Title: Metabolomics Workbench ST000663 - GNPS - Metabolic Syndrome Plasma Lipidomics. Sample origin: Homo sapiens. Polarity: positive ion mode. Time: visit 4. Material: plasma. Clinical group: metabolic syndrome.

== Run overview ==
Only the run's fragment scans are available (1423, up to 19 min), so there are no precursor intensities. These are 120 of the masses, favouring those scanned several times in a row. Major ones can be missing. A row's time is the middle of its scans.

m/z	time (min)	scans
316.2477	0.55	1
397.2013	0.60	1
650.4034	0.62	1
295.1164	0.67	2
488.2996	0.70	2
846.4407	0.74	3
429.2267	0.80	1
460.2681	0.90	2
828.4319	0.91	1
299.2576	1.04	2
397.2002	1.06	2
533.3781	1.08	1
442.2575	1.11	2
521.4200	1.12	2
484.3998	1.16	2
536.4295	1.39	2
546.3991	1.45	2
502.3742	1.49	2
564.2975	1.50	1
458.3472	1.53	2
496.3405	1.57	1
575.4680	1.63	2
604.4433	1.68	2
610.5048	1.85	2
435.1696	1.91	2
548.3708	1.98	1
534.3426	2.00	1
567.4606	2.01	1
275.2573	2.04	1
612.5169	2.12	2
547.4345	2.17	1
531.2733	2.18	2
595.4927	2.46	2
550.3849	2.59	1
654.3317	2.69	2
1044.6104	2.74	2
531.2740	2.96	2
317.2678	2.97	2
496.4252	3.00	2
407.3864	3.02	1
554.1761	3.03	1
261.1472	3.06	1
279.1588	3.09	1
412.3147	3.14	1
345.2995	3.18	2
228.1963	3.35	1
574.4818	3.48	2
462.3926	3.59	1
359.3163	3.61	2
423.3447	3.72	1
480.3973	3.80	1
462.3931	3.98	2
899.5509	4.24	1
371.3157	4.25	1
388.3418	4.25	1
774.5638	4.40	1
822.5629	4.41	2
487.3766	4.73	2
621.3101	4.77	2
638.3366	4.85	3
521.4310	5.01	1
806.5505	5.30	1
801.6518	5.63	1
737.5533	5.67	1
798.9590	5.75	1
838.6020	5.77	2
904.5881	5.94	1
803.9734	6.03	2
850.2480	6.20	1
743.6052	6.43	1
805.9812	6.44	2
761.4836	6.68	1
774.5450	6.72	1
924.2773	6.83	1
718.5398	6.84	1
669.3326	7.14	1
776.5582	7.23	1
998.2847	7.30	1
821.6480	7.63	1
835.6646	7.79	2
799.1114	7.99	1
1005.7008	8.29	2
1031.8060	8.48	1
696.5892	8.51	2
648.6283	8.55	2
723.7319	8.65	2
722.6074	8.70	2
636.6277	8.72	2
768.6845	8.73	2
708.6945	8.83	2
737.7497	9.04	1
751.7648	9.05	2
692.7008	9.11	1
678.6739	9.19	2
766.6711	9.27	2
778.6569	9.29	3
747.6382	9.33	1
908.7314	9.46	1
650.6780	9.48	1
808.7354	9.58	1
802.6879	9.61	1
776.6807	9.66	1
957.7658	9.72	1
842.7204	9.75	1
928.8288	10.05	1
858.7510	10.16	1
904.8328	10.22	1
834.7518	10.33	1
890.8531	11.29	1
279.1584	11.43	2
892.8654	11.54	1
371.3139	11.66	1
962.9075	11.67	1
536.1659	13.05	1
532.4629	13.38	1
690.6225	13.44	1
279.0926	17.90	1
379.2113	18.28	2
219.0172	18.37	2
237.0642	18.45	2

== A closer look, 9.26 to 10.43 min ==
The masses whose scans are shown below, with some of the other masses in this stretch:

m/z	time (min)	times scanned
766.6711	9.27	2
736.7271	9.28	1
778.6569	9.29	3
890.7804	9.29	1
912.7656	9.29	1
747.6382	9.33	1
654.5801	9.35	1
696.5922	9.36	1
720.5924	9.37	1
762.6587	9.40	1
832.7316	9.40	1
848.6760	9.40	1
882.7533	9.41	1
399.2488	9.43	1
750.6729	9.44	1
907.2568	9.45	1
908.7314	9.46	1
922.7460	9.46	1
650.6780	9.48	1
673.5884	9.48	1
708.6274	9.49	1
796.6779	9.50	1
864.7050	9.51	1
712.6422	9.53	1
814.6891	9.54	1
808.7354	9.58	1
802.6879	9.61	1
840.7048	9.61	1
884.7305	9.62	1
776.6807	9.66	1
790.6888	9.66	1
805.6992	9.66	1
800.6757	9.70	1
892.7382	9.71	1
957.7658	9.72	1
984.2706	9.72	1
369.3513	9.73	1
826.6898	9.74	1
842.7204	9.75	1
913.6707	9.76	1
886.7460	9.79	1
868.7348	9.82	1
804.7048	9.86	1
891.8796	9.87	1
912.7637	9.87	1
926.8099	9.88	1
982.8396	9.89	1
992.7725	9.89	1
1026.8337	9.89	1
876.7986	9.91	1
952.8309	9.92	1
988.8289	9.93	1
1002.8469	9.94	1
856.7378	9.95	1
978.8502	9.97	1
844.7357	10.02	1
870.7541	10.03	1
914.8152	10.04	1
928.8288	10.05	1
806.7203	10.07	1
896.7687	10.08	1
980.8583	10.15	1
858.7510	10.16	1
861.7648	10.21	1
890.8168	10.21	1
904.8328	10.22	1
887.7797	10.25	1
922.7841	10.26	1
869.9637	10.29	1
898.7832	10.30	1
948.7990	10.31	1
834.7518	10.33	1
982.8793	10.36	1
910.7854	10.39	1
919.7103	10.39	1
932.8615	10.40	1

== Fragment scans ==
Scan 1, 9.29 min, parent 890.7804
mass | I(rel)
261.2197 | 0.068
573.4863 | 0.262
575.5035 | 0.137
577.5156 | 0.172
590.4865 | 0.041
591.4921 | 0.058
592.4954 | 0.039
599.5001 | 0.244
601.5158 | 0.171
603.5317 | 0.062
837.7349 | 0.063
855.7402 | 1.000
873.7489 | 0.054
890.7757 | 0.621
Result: Ion C55H104NO7+, likely [M+NH4]+ of C55H100O7; structure open. Class: Glycerolipids.
Peak formulas, by exact mass: 890.7757 C55H104NO7+ (precursor); 855.7402 C55H99O6+; 837.7349 C55H97O5+; 603.5317 C39H71O4+; 601.5158 C39H69O4+; 575.5035 C37H67O4+; 573.4863 C37H65O4+

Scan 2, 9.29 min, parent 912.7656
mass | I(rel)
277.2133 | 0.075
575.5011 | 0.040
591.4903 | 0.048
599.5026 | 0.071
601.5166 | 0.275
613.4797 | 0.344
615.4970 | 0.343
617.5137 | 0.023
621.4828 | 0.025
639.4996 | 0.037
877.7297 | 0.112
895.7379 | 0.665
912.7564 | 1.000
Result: Level 3: C57H98O7 | [M+NH4]+ | TG 54:6;O or isomer.
Peak formulas, by exact mass: 912.7564 C57H102NO7+ (precursor); 895.7379 C57H99O7+; 615.4970 C39H67O5+; 613.4797 C39H65O5+; 601.5166 C39H69O4+

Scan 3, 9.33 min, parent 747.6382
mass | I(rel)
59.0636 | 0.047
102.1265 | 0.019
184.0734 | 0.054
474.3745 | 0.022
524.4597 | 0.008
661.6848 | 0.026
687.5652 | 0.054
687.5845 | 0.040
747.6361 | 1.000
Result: SM 37:0;O2, C42H87N2O6P, [M+H]+; sphingomyelin by its class-specific fragments.
Peak formulas, by exact mass: 747.6361 C42H88N2O6P+ (precursor); 687.5845 C39H80N2O5P+; 687.5652 C40H80O6P+; 184.0734 C5H15NO4P+

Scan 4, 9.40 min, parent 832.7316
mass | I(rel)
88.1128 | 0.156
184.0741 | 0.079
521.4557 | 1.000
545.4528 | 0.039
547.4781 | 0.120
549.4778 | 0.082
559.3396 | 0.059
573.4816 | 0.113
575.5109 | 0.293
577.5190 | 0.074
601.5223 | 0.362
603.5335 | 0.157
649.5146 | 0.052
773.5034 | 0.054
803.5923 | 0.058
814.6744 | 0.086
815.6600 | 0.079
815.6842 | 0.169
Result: Ion formula C52H98NO6+; adduct and structure open.
Peak formulas, by exact mass: 603.5335 C39H71O4+; 601.5223 C39H69O4+; 577.5190 C37H69O4+; 521.4557 C33H61O4+

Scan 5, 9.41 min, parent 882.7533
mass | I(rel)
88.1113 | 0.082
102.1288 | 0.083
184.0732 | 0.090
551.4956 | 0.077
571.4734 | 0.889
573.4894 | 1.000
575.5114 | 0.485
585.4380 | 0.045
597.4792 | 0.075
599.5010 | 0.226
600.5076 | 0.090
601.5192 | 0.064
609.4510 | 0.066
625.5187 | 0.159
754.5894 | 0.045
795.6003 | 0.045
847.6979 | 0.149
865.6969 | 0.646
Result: Ion formula C56H100NO6+; adduct and structure open.
Peak formulas, by exact mass: 625.5187 C41H69O4+; 601.5192 C39H69O4+; 599.5010 C39H67O4+; 573.4894 C37H65O4+; 571.4734 C37H63O4+

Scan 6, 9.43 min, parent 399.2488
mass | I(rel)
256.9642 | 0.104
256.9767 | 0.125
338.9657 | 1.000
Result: Ion formula probably C18H40O7P+. This scan alone may not settle the call. Some main peaks are unassigned, so the spectrum may be mixed.

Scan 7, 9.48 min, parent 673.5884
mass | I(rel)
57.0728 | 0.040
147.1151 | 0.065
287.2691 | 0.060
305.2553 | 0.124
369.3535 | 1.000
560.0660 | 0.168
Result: Probably CE 20:4, C47H76O2, as [M+H]+.
Peak formulas, by exact mass: 369.3535 C27H45+

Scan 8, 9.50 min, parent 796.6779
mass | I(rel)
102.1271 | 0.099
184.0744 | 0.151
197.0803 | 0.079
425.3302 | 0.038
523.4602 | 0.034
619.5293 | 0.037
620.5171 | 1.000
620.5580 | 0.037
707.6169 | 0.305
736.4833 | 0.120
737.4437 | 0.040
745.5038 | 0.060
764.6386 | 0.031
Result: Ion formula probably C51H90NO5+. This ion alone may not settle the call.
Peak formulas, by exact mass: 707.6169 C51H79O+; 620.5171 C42H68O3+•; 197.0803 C10H13O4+; 102.1271 C6H16N+

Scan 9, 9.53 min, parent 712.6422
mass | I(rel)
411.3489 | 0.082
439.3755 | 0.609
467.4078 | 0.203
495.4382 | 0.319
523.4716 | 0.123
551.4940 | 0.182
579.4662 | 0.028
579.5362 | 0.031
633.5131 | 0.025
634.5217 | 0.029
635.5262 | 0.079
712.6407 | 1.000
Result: Ion formula C43H86NO6+; adduct and structure open.
Peak formulas, by exact mass: 712.6407 C43H86NO6+ (precursor); 579.5362 C37H71O4+; 523.4716 C33H63O4+; 495.4382 C31H59O4+; 467.4078 C29H55O4+; 411.3489 C25H47O4+

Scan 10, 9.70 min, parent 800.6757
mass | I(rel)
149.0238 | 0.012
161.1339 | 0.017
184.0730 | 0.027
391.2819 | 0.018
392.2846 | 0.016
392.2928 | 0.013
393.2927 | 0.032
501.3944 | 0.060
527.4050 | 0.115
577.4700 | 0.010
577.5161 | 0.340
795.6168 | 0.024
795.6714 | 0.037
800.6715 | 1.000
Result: Ion formula probably C48H91NNaO6+. This ion alone may not settle the call.
Peak formulas, by exact mass: 800.6715 C48H91NNaO6+ (precursor); 527.4050 C32H56NaO4+; 501.3944 C30H54NaO4+; 391.2819 C22H40NaO4+

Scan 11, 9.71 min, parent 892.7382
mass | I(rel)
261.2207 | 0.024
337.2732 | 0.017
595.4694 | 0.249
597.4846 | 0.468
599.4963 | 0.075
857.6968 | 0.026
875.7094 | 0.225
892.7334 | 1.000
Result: triacylglycerol; TG 54:8; C57H94O6; [M+NH4]+.
Peak formulas, by exact mass: 892.7334 C57H98NO6+ (precursor); 875.7094 C57H95O6+; 857.6968 C57H93O5+; 597.4846 C39H65O4+; 595.4694 C39H63O4+; 261.2207 C18H29O+

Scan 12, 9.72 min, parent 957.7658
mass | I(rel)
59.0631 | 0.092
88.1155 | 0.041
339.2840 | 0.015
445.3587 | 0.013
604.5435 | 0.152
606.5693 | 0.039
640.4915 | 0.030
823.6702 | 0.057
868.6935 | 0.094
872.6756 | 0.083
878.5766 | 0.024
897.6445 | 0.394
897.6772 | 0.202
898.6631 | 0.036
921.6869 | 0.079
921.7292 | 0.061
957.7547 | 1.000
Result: Ion formula probably C61H101N2O6+. This ion alone may not settle the call.

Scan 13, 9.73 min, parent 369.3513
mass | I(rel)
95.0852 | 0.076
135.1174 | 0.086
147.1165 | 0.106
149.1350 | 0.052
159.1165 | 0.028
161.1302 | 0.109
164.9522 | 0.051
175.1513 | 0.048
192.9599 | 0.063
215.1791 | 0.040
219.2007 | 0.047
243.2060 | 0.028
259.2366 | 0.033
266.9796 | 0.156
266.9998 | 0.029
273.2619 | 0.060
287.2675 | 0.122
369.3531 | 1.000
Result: Ion formula C27H45+; adduct and structure open.

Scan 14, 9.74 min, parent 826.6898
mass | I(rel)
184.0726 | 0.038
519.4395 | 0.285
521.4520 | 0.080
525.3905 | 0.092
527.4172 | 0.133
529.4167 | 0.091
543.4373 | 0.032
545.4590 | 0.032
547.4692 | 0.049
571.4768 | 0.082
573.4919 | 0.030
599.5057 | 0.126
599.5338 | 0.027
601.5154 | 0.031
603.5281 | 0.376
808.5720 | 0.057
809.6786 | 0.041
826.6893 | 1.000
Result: Ion formula probably C52H92NO6+.

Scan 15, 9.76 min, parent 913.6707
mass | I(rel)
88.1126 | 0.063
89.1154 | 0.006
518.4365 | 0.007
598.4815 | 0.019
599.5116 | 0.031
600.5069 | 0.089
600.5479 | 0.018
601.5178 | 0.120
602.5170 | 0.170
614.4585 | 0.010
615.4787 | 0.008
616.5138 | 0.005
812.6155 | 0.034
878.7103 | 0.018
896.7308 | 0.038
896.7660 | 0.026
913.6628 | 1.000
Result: Elutes with scan 11, and together they fit one molecule, C57H94O6, as [M+NH4]+ there and [M+K]+ here. The ion is then C57H94KO6+.
Peak formulas, by exact mass: 913.6628 C57H94KO6+ (precursor); 602.5170 C41H71K+•; 601.5178 C39H69O4+; 600.5479 C40H72O3+•; 600.5069 C41H69K+•

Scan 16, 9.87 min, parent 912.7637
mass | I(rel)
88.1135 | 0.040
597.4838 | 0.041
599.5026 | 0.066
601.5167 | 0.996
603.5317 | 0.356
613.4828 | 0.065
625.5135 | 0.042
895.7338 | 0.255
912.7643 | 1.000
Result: Ion formula probably C57H102NO7+.
Peak formulas, by exact mass: 912.7643 C57H102NO7+ (precursor); 895.7338 C57H99O7+; 613.4828 C39H65O5+; 603.5317 C39H71O4+; 601.5167 C39H69O4+; 599.5026 C39H67O4+

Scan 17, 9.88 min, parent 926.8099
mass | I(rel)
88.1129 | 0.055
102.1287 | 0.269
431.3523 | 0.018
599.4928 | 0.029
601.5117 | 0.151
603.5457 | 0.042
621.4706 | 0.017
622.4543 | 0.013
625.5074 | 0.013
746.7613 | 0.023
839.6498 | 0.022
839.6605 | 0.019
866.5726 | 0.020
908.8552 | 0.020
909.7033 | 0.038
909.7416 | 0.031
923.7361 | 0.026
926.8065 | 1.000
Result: Ion formula C59H108NO6+; adduct and structure open. Class: Glycerolipids. This scan alone may not settle the call.
Peak formulas, by exact mass: 599.4928 C38H65NO4+•; 431.3523 C28H47O3+

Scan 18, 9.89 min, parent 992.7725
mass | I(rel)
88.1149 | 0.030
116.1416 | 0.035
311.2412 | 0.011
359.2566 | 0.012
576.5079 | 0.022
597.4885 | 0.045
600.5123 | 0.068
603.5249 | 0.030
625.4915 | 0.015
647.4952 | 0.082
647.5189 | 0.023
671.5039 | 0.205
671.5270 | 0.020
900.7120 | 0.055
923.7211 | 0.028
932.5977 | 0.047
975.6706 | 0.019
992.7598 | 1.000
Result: Ion formula probably C65H102NO6+.
Peak formulas, by exact mass: 992.7598 C65H102NO6+ (precursor); 923.7211 C64H93NO3+•; 900.7120 C58H94NO6+; 671.5270 C42H71O6+; 671.5039 C45H67O4+; 647.5189 C47H67O+; 647.4952 C42H65NO4+•; 603.5249 C38H69NO4+•; 600.5123 C42H66NO+; 597.4885 C39H65O4+; 576.5079 C37H68O4+•; 359.2566 C23H35O3+

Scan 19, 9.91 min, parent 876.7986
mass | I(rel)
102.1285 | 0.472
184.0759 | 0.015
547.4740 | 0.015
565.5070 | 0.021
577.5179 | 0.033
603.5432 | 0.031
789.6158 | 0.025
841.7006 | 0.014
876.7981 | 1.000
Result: Ion formula probably C55H106NO6+.
Peak formulas, by exact mass: 876.7981 C55H106NO6+ (precursor); 577.5179 C37H69O4+

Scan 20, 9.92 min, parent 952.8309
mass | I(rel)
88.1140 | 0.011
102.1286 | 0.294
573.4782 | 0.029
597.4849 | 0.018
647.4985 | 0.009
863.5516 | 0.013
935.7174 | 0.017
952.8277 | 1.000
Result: Ion formula probably C61H110NO6+. This scan alone may not settle the call.
Peak formulas, by exact mass: 952.8277 C61H110NO6+ (precursor); 597.4849 C39H65O4+

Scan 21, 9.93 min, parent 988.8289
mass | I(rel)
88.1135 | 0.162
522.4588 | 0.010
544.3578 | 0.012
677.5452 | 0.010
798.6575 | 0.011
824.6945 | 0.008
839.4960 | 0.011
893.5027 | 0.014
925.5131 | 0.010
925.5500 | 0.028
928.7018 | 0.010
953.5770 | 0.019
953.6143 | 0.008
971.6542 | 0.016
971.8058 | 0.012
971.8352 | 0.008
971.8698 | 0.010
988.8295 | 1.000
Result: Ion formula probably C64H110NO6+.

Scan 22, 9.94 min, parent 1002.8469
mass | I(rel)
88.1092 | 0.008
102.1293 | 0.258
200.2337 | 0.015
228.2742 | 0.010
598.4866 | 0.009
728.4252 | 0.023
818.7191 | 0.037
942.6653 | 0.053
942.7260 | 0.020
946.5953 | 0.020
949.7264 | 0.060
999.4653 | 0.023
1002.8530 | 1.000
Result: Ion formula probably C65H112NO6+.

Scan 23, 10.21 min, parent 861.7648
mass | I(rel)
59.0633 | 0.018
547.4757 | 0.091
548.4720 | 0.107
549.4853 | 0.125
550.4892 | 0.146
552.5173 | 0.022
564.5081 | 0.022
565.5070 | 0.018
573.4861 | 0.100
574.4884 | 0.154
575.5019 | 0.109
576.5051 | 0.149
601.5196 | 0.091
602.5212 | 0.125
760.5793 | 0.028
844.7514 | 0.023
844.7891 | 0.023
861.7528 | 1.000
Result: Ion formula probably C53H101N2O6+. This ion alone may not settle the call.
Peak formulas, by exact mass: 547.4757 C35H63O4+

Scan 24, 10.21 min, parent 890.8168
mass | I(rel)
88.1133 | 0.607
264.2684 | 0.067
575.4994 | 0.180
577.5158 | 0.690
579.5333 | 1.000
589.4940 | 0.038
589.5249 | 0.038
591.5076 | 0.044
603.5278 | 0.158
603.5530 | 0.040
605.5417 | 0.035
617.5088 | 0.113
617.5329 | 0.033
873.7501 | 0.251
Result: Ion C56H108NO6+, likely [M+NH4]+ of C56H104O6; structure open. This scan alone may not settle the call.
Peak formulas, by exact mass: 579.5333 C37H71O4+; 577.5158 C37H69O4+; 264.2684 C18H34N+

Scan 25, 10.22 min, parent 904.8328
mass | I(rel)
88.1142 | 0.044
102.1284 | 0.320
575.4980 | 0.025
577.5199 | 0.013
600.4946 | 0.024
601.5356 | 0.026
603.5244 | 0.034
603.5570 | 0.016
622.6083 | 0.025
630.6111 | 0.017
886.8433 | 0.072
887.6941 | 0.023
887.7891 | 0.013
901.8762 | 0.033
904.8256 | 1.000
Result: Ion formula probably C57H110NO6+. This scan alone may not settle the call.
Peak formulas, by exact mass: 904.8256 C57H110NO6+ (precursor); 603.5570 C36H75O6+; 603.5244 C38H69NO4+•; 577.5199 C37H69O4+

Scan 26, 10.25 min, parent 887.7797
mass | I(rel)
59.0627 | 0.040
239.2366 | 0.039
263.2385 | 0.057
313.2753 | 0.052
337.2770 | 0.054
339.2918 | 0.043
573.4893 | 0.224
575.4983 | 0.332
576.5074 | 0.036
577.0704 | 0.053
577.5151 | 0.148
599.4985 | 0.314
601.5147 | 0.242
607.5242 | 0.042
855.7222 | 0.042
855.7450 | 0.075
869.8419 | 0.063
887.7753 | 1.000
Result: Ion formula probably C55H103N2O6+. This ion alone may not settle the call.
Peak formulas, by exact mass: 887.7753 C55H103N2O6+ (precursor); 601.5147 C34H69N2O6+; 599.4985 C34H67N2O6+; 577.5151 C32H69N2O6+; 575.4983 C32H67N2O6+; 573.4893 C37H65O4+; 337.2770 C24H35N+•; 313.2753 C19H37O3+; 263.2385 C18H31O+; 239.2366 C16H31O+

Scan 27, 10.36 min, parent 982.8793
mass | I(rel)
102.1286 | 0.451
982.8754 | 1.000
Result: Ion formula probably C63H116NO6+. This scan alone may not settle the call.

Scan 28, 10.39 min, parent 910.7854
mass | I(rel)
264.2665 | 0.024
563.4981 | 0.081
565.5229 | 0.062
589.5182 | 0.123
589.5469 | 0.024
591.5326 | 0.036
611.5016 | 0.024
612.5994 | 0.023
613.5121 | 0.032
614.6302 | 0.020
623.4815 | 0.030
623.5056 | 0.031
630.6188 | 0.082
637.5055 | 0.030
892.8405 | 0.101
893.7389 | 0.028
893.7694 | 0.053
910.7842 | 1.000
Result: Ion formula probably C58H104NO6+. This scan alone may not settle the call.
Peak formulas, by exact mass: 910.7842 C58H104NO6+ (precursor); 637.5055 C41H67NO4+•; 630.6188 C42H80NO2+; 623.5056 C41H67O4+; 611.5016 C40H67O4+; 591.5326 C38H71O4+; 589.5469 C38H71NO3+•; 589.5182 C38H69O4+

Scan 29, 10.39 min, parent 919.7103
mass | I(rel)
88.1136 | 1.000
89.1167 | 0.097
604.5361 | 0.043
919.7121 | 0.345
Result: Ion formula probably C57H100KO6+. This ion alone may not settle the call.

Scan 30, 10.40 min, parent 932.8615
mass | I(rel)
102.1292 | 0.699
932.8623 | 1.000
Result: Ion formula C59H114NO6+; adduct and structure open. This scan alone may not settle the call.

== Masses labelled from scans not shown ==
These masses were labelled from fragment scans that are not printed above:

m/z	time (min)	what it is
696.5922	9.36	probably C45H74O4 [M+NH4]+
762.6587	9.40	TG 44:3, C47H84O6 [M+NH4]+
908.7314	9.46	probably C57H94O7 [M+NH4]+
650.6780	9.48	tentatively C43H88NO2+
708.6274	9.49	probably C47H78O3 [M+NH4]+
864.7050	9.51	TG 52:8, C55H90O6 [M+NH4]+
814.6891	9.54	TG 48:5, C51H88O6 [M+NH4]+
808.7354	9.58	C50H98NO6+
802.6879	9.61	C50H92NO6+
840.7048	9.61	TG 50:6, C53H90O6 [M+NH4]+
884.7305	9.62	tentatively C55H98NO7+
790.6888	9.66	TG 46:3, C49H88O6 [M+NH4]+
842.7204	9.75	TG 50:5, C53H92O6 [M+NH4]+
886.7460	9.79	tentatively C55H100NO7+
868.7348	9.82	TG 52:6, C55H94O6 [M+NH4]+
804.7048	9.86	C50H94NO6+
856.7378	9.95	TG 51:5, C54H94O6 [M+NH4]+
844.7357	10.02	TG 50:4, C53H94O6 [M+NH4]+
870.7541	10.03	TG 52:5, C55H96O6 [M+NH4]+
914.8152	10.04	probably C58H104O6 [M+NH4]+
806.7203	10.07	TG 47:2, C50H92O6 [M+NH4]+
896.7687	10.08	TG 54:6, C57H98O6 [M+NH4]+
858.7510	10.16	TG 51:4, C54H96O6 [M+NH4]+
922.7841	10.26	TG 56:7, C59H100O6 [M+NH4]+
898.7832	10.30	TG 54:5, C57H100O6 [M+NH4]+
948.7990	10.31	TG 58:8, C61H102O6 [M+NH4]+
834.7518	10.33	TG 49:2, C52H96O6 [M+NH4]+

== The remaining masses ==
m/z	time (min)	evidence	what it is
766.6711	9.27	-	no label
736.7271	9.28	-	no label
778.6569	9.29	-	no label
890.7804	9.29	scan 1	probably C55H100O7 [M+NH4]+
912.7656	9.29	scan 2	tentatively TG 54:6;O or an isomer, C57H98O7 [M+NH4]+
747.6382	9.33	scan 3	SM 37:0;O2, C42H87N2O6P [M+H]+
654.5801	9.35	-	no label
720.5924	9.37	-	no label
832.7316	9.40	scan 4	C52H98NO6+
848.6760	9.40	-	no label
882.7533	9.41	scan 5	C56H100NO6+
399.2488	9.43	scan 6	tentatively C18H40O7P+ (the spectrum may be mixed)
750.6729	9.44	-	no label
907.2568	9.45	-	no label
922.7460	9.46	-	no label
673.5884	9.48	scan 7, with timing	likely CE 20:4, C47H76O2 [M+H]+, though it may just be [M+H-H2O]+ of the molecule that gives 708.6274 (C47H78O3)
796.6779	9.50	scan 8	tentatively C51H90NO5+
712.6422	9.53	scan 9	C43H86NO6+
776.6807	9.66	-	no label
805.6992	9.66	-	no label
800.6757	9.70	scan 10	tentatively C48H91NNaO6+
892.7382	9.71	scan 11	TG 54:8, C57H94O6 [M+NH4]+
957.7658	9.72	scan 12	tentatively C61H101N2O6+
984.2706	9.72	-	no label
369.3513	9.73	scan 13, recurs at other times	probably C27H45+ (perhaps background, or a peak's tail)
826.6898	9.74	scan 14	tentatively C52H92NO6+
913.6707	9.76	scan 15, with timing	probably [M+K]+ of the molecule that gives 892.7382 (TG 54:8)
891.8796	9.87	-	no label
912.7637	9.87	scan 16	tentatively C57H102NO7+
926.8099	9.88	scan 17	probably C59H108NO6+
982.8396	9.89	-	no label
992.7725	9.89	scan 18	tentatively C65H102NO6+
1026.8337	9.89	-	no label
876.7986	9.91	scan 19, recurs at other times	tentatively C55H106NO6+ (perhaps background, or a peak's tail)
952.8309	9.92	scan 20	tentatively C61H110NO6+
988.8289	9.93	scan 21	tentatively C64H110NO6+
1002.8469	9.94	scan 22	tentatively C65H112NO6+
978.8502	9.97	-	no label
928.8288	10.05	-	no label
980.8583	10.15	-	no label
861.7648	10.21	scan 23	tentatively C53H101N2O6+
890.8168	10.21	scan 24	probably C56H104O6 [M+NH4]+
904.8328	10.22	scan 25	tentatively C57H110NO6+
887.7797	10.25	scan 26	tentatively C55H103N2O6+
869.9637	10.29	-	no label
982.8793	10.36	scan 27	tentatively C63H116NO6+
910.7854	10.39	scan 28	tentatively C58H104NO6+
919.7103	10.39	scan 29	tentatively C57H100KO6+
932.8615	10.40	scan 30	probably C59H114NO6+

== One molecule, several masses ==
- At 9.71 min, 2 masses probably come from one molecule, TG 54:8 (C57H94O6): 892.7382 [M+NH4]+ and 913.6707 [M+K]+.